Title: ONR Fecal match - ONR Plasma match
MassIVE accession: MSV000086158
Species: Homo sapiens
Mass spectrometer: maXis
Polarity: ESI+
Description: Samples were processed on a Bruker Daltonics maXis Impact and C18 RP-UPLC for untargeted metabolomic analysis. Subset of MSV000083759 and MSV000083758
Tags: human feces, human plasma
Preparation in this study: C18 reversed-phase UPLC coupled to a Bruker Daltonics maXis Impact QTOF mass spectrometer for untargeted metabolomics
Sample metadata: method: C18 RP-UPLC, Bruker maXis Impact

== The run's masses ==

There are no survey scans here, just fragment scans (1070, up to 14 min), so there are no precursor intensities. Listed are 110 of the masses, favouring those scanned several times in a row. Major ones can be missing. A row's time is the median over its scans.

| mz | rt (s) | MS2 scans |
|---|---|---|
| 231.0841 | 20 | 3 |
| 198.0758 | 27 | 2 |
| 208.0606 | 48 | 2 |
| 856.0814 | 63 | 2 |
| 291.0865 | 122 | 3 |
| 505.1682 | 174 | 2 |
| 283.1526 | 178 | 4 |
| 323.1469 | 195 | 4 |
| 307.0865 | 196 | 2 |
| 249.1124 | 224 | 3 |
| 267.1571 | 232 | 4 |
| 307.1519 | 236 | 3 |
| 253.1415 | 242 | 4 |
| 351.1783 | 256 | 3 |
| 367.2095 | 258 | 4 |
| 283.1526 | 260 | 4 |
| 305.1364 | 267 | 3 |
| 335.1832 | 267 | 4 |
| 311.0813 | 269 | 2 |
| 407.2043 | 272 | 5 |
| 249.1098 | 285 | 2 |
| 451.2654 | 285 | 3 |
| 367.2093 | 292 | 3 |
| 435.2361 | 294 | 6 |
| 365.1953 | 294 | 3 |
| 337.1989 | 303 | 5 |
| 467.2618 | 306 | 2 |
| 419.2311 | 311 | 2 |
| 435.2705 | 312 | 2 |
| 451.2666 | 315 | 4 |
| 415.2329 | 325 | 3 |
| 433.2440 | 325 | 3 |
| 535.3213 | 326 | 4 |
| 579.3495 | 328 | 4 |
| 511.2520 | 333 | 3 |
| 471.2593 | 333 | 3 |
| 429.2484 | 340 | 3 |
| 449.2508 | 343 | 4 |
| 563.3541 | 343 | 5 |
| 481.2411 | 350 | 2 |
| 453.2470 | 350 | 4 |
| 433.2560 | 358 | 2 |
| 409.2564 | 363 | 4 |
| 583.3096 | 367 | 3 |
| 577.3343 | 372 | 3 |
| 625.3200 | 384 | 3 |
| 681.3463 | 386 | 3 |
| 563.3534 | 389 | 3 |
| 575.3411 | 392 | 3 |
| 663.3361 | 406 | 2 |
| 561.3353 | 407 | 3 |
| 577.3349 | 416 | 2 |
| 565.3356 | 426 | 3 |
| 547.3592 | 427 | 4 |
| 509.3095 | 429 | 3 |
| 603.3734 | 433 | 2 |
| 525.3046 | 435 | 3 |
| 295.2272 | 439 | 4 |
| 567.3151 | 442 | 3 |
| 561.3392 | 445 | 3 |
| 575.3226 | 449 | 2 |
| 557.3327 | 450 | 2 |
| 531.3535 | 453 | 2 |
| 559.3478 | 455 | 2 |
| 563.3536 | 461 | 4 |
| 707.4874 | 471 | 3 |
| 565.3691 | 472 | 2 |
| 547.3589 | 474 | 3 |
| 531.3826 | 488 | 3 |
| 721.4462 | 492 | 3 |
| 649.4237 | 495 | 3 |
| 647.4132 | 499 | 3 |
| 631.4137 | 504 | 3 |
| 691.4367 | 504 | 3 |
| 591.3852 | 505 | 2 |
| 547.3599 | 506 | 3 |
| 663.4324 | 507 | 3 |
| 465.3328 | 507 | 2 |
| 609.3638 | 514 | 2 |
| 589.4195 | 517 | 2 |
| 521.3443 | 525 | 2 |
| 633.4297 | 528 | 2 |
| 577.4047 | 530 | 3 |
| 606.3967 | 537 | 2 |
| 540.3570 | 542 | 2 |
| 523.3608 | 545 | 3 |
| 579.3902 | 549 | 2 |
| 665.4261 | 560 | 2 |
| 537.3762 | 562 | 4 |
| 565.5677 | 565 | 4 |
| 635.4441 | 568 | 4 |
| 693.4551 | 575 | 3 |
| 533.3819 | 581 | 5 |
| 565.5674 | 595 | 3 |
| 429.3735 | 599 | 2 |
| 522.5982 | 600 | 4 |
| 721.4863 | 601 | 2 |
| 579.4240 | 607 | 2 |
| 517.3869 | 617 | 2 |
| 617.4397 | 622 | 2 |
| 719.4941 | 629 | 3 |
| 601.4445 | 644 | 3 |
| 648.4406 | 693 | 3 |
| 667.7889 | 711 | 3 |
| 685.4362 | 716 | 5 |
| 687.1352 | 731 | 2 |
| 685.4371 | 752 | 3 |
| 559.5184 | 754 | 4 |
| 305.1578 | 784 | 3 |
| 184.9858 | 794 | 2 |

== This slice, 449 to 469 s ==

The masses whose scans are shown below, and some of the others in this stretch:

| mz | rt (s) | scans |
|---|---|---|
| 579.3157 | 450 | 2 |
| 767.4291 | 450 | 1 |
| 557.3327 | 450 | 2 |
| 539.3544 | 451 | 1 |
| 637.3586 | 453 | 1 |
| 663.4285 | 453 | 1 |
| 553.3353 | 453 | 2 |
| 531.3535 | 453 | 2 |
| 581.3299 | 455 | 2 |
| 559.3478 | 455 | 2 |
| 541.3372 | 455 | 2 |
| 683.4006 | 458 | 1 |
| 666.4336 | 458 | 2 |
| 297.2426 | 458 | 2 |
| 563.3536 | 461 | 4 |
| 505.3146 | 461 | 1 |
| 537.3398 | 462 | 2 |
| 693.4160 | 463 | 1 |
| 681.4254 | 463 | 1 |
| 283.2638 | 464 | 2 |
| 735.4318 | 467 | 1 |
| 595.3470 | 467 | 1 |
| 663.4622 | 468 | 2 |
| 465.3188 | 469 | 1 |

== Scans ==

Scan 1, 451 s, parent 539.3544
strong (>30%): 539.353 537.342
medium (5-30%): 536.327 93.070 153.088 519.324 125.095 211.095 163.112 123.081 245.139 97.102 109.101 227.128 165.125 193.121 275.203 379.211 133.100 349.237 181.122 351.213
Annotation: Fragments with one fitting formula: 163.112 C11H15O+, 123.081 C8H11O+, 109.101 C8H13+, 97.102 C7H13+, 93.070 C7H9+.

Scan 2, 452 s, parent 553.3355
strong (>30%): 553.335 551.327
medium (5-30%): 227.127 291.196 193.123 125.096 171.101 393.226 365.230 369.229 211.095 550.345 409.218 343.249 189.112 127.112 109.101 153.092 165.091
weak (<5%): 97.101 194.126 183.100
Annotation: Ion formula probably C28H50NaO9+.
Assigned peaks:
- 97.101 C7H13+
- 109.101 C8H13+
- 127.112 C8H15O+
- 153.092 C9H13O2+
- 165.091 C10H13O2+
- 171.101 C9H15O3+
- 183.100 C8H16NaO3+
- 189.112 C9H17O4+
- 193.123 C12H17O2+
- 211.095 C9H16NaO4+
- 227.127 C12H19O4+
- 291.196 C18H27O3+
- 343.249 C19H35O5+
- 365.230 C19H34NaO5+ loss of C9H16O4
- 369.229 C20H33O6+ loss of C8H17NaO3
- 393.226 C20H34NaO6+ loss of C8H16O3
- 553.335 C28H50NaO9+ (precursor)

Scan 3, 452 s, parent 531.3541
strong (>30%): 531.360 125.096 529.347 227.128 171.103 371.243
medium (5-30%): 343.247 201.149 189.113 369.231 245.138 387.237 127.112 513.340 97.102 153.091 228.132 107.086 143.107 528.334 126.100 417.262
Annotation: Fragments with one fitting formula: 143.107 C8H15O2+, 127.112 C8H15O+.

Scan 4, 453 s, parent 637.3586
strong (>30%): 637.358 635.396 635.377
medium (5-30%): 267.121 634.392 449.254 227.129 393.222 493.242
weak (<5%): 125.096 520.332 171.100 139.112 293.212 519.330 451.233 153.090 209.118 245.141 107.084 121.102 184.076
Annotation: Fragments with one fitting formula: 139.112 C9H15O+.

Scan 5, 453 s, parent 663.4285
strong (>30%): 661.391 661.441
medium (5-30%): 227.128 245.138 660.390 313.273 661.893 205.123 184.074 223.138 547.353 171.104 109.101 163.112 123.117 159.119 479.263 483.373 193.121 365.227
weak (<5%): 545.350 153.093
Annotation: Fragments with one fitting formula: 163.112 C11H15O+, 123.117 C9H15+, 109.101 C8H13+.

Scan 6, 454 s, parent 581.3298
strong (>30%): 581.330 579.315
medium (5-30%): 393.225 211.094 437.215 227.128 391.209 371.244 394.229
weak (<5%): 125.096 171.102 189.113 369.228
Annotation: Ion formula C29H50NaO10+; adduct and structure open. Class: Glycerolipids.
Assigned peaks:
- 171.102 C9H15O3+
- 189.113 C9H17O4+
- 211.094 C9H16NaO4+
- 227.128 C12H19O4+
- 369.228 C20H33O6+
- 371.244 C20H35O6+
- 391.209 C20H32NaO6+ loss of C9H18O4
- 393.225 C20H34NaO6+ loss of C9H16O4
- 437.215 C21H34NaO8+ loss of C8H16O2
- 581.330 C29H50NaO10+ (precursor)

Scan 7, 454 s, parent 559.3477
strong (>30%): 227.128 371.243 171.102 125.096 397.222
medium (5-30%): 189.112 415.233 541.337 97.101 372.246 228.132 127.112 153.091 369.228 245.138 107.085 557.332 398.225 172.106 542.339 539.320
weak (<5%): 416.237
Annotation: Ion formula probably C29H51O10+.
Assigned peaks:
- 97.101 C7H13+
- 107.085 C8H11+
- 127.112 C8H15O+
- 153.091 C9H13O2+
- 171.102 C9H15O3+
- 189.112 C9H17O4+
- 227.128 C12H19O4+
- 245.138 C12H21O5+
- 369.228 C20H33O6+ loss of C9H18O4
- 371.243 C20H35O6+ loss of C9H16O4
- 397.222 C21H33O7+ loss of C8H18O3
- 415.233 C21H35O8+ loss of C8H16O2
- 541.337 C29H49O9+ loss of H2O

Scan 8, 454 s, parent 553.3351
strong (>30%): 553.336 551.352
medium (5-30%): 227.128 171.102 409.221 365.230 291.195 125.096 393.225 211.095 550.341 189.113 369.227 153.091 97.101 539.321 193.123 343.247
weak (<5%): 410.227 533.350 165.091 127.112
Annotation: Ion formula probably C28H50NaO9+. A better scan would help confirm this.
Assigned peaks:
- 97.101 C7H13+
- 127.112 C8H15O+
- 153.091 C9H13O2+
- 165.091 C10H13O2+
- 171.102 C9H15O3+
- 189.113 C9H17O4+
- 193.123 C12H17O2+
- 211.095 C9H16NaO4+
- 227.128 C12H19O4+
- 291.195 C18H27O3+
- 343.247 C17H36NaO5+
- 365.230 C19H34NaO5+ loss of C9H16O4
- 369.227 C20H33O6+ loss of C8H17NaO3
- 393.225 C20H34NaO6+ loss of C8H16O3
- 409.221 C20H34NaO7+ loss of C8H16O2
- 539.321 C27H48NaO9+ loss of CH2
- 553.336 C28H50NaO9+ (precursor)

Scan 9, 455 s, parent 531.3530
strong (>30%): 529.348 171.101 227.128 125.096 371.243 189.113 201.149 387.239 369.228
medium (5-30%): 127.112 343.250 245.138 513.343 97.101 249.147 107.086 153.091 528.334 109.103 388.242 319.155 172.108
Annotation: Mass differences fit H2O to 513.343. Fragments with one fitting formula: 172.108 C7H14N3O2+, 127.112 C8H15O+, 107.086 C8H11+, 97.101 C7H13+.

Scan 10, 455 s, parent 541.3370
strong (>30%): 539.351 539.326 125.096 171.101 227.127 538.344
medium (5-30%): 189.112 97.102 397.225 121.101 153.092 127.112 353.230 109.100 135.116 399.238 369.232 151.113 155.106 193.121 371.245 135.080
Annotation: Ion formula C29H49O9+; adduct and structure open. This ion alone may not settle the call.

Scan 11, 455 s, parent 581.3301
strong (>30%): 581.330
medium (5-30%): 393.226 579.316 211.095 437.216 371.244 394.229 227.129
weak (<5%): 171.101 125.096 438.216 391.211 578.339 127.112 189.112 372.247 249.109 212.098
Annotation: Ion formula probably C29H50NaO10+.
Assigned peaks:
- 127.112 C8H15O+
- 171.101 C9H15O3+
- 189.112 C9H17O4+
- 211.095 C9H16NaO4+
- 227.129 C12H19O4+
- 249.109 C12H18NaO4+
- 371.244 C20H35O6+
- 391.211 C20H32NaO6+ loss of C9H18O4
- 393.226 C20H34NaO6+ loss of C9H16O4
- 437.216 C21H34NaO8+ loss of C8H16O2
- 581.330 C29H50NaO10+ (precursor)

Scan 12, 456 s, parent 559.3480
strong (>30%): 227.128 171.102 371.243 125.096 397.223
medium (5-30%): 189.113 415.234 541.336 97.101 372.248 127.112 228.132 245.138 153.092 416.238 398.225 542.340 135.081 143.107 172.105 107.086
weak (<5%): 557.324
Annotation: Ion formula probably C29H51O10+.
Assigned peaks:
- 97.101 C7H13+
- 107.086 C8H11+
- 127.112 C8H15O+
- 135.081 C9H11O+
- 143.107 C8H15O2+
- 153.092 C9H13O2+
- 171.102 C9H15O3+
- 189.113 C9H17O4+
- 227.128 C12H19O4+
- 245.138 C12H21O5+
- 371.243 C20H35O6+ loss of C9H16O4
- 397.223 C21H33O7+ loss of C8H18O3
- 415.234 C21H35O8+ loss of C8H16O2

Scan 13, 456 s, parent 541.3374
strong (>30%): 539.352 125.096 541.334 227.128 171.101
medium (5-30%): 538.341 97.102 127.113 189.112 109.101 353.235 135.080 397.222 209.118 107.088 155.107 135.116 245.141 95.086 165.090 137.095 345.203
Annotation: Ion formula C29H49O9+; adduct and structure open. This ion alone may not settle the call.
Assigned peaks:
- 95.086 C7H11+
- 97.102 C7H13+
- 109.101 C8H13+
- 135.080 C9H11O+
- 135.116 C10H15+
- 137.095 C9H13O+
- 155.107 C9H15O2+
- 171.101 C9H15O3+
- 189.112 C9H17O4+
- 209.118 C12H17O3+
- 227.128 C12H19O4+
- 397.222 C21H33O7+ loss of C8H16O2
- 541.334 C29H49O9+ (precursor)

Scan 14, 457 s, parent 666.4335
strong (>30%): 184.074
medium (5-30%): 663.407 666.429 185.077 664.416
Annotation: Tentatively the lipid PC 25:1;O2 (C33H64NO10P, [M+H]+).
Assigned peaks:
- 184.074 C5H15NO4P+
- 666.429 C33H65NO10P+ (precursor)

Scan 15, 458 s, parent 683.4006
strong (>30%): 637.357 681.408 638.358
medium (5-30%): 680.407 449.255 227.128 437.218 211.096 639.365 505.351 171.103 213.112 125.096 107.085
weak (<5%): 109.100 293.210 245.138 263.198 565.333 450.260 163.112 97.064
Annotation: Fragments with one fitting formula: 107.085 C8H11+.

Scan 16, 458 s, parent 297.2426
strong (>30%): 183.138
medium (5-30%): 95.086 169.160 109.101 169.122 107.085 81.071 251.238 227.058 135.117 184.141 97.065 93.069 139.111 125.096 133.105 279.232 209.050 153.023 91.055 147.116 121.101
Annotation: C18H33O3+; most likely C18H32O3 as [M+H]+. No structure assigned.
Assigned peaks:
- 81.071 C6H9+
- 91.055 C7H7+
- 95.086 C7H11+
- 97.065 C6H9O+
- 107.085 C8H11+ loss of C10H22O3
- 109.101 C8H13+ loss of C10H20O3
- 121.101 C9H13+ loss of C9H20O3
- 135.117 C10H15+ loss of C8H18O3
- 169.122 C10H17O2+ loss of C8H16O
- 169.160 C11H21O+ loss of C7H12O2
- 183.138 C11H19O2+ loss of C7H14O
- 251.238 C17H31O+ loss of CH2O2
- 279.232 C18H31O2+ loss of H2O

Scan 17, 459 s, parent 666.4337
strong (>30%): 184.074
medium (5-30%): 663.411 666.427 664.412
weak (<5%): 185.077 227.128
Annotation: Tentatively the lipid PC 25:1;O2 (C33H64NO10P, [M+H]+).
Assigned peaks:
- 184.074 C5H15NO4P+
- 227.128 C12H19O4+

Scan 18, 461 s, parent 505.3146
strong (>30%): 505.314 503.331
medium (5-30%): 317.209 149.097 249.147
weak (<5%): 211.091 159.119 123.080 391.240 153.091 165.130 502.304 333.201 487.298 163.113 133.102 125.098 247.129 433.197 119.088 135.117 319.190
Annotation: Fragments with one fitting formula: 149.097 C10H13O+, 135.117 C10H15+, 133.102 C10H13+.

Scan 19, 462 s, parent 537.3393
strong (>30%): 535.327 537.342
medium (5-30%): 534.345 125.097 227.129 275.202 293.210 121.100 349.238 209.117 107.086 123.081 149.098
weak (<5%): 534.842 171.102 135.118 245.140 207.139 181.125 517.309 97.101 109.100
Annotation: Fragments with one fitting formula: 107.086 C8H11+.

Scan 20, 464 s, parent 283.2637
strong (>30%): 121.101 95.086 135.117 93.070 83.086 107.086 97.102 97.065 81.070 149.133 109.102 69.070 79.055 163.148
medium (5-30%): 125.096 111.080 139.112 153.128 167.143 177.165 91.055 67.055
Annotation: Ion formula C18H35O2+; adduct and structure open. Class: Fatty Acyls.
Assigned peaks:
- 67.055 C5H7+
- 69.070 C5H9+
- 79.055 C6H7+
- 81.070 C6H9+
- 83.086 C6H11+
- 91.055 C7H7+
- 93.070 C7H9+
- 95.086 C7H11+ loss of C11H24O2
- 97.065 C6H9O+ loss of C12H26O
- 97.102 C7H13+ loss of C11H22O2
- 107.086 C8H11+
- 109.102 C8H13+ loss of C10H22O2
- 111.080 C7H11O+ loss of C11H24O
- 121.101 C9H13+
- 135.117 C10H15+
- 139.112 C9H15O+ loss of C9H20O
- 149.133 C11H17+
- 153.128 C10H17O+ loss of C8H18O
- 167.143 C11H19O+ loss of C7H16O

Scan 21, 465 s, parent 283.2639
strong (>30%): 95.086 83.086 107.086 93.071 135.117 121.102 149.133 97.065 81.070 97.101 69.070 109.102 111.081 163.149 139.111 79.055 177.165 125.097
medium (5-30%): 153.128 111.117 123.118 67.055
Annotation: C18H35O2+; most likely C18H34O2 as [M+H]+. No structure assigned. Class: Fatty Acyls.
Assigned peaks:
- 67.055 C5H7+
- 69.070 C5H9+
- 79.055 C6H7+
- 81.070 C6H9+
- 83.086 C6H11+
- 93.071 C7H9+
- 95.086 C7H11+ loss of C11H24O2
- 97.065 C6H9O+ loss of C12H26O
- 97.101 C7H13+ loss of C11H22O2
- 107.086 C8H11+
- 109.102 C8H13+ loss of C10H22O2
- 111.081 C7H11O+ loss of C11H24O
- 111.117 C8H15+ loss of C10H20O2
- 121.102 C9H13+
- 123.118 C9H15+ loss of C9H20O2
- 135.117 C10H15+
- 139.111 C9H15O+ loss of C9H20O
- 149.133 C11H17+
- 153.128 C10H17O+ loss of C8H18O

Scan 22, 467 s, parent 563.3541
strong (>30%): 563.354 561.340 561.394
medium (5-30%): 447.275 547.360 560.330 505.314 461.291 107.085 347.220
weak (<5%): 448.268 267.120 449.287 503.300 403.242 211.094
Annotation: Ion formula probably C30H52NaO8+. A better scan would help confirm this.

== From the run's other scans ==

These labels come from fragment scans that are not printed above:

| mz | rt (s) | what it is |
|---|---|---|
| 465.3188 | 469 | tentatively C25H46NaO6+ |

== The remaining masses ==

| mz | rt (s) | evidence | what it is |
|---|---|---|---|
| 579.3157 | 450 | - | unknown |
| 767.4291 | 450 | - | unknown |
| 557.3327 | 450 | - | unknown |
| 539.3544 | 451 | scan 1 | unknown |
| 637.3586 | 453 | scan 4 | unknown |
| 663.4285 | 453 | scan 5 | unknown |
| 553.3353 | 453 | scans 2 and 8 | tentatively C28H50NaO9+ |
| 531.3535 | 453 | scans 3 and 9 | unknown |
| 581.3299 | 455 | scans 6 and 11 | C29H50NaO10+ |
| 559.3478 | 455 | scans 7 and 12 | tentatively C29H51O10+ |
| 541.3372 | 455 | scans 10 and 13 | probably C29H49O9+ |
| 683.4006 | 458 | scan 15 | unknown |
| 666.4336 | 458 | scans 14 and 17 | tentatively PC 25:1;O2, C33H64NO10P [M+H]+ |
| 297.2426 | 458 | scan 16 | probably C18H32O3 [M+H]+ |
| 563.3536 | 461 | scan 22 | tentatively C30H52NaO8+ |
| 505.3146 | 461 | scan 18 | unknown |
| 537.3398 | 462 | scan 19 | unknown |
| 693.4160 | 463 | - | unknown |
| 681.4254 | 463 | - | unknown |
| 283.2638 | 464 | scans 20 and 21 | probably C18H34O2 [M+H]+ |
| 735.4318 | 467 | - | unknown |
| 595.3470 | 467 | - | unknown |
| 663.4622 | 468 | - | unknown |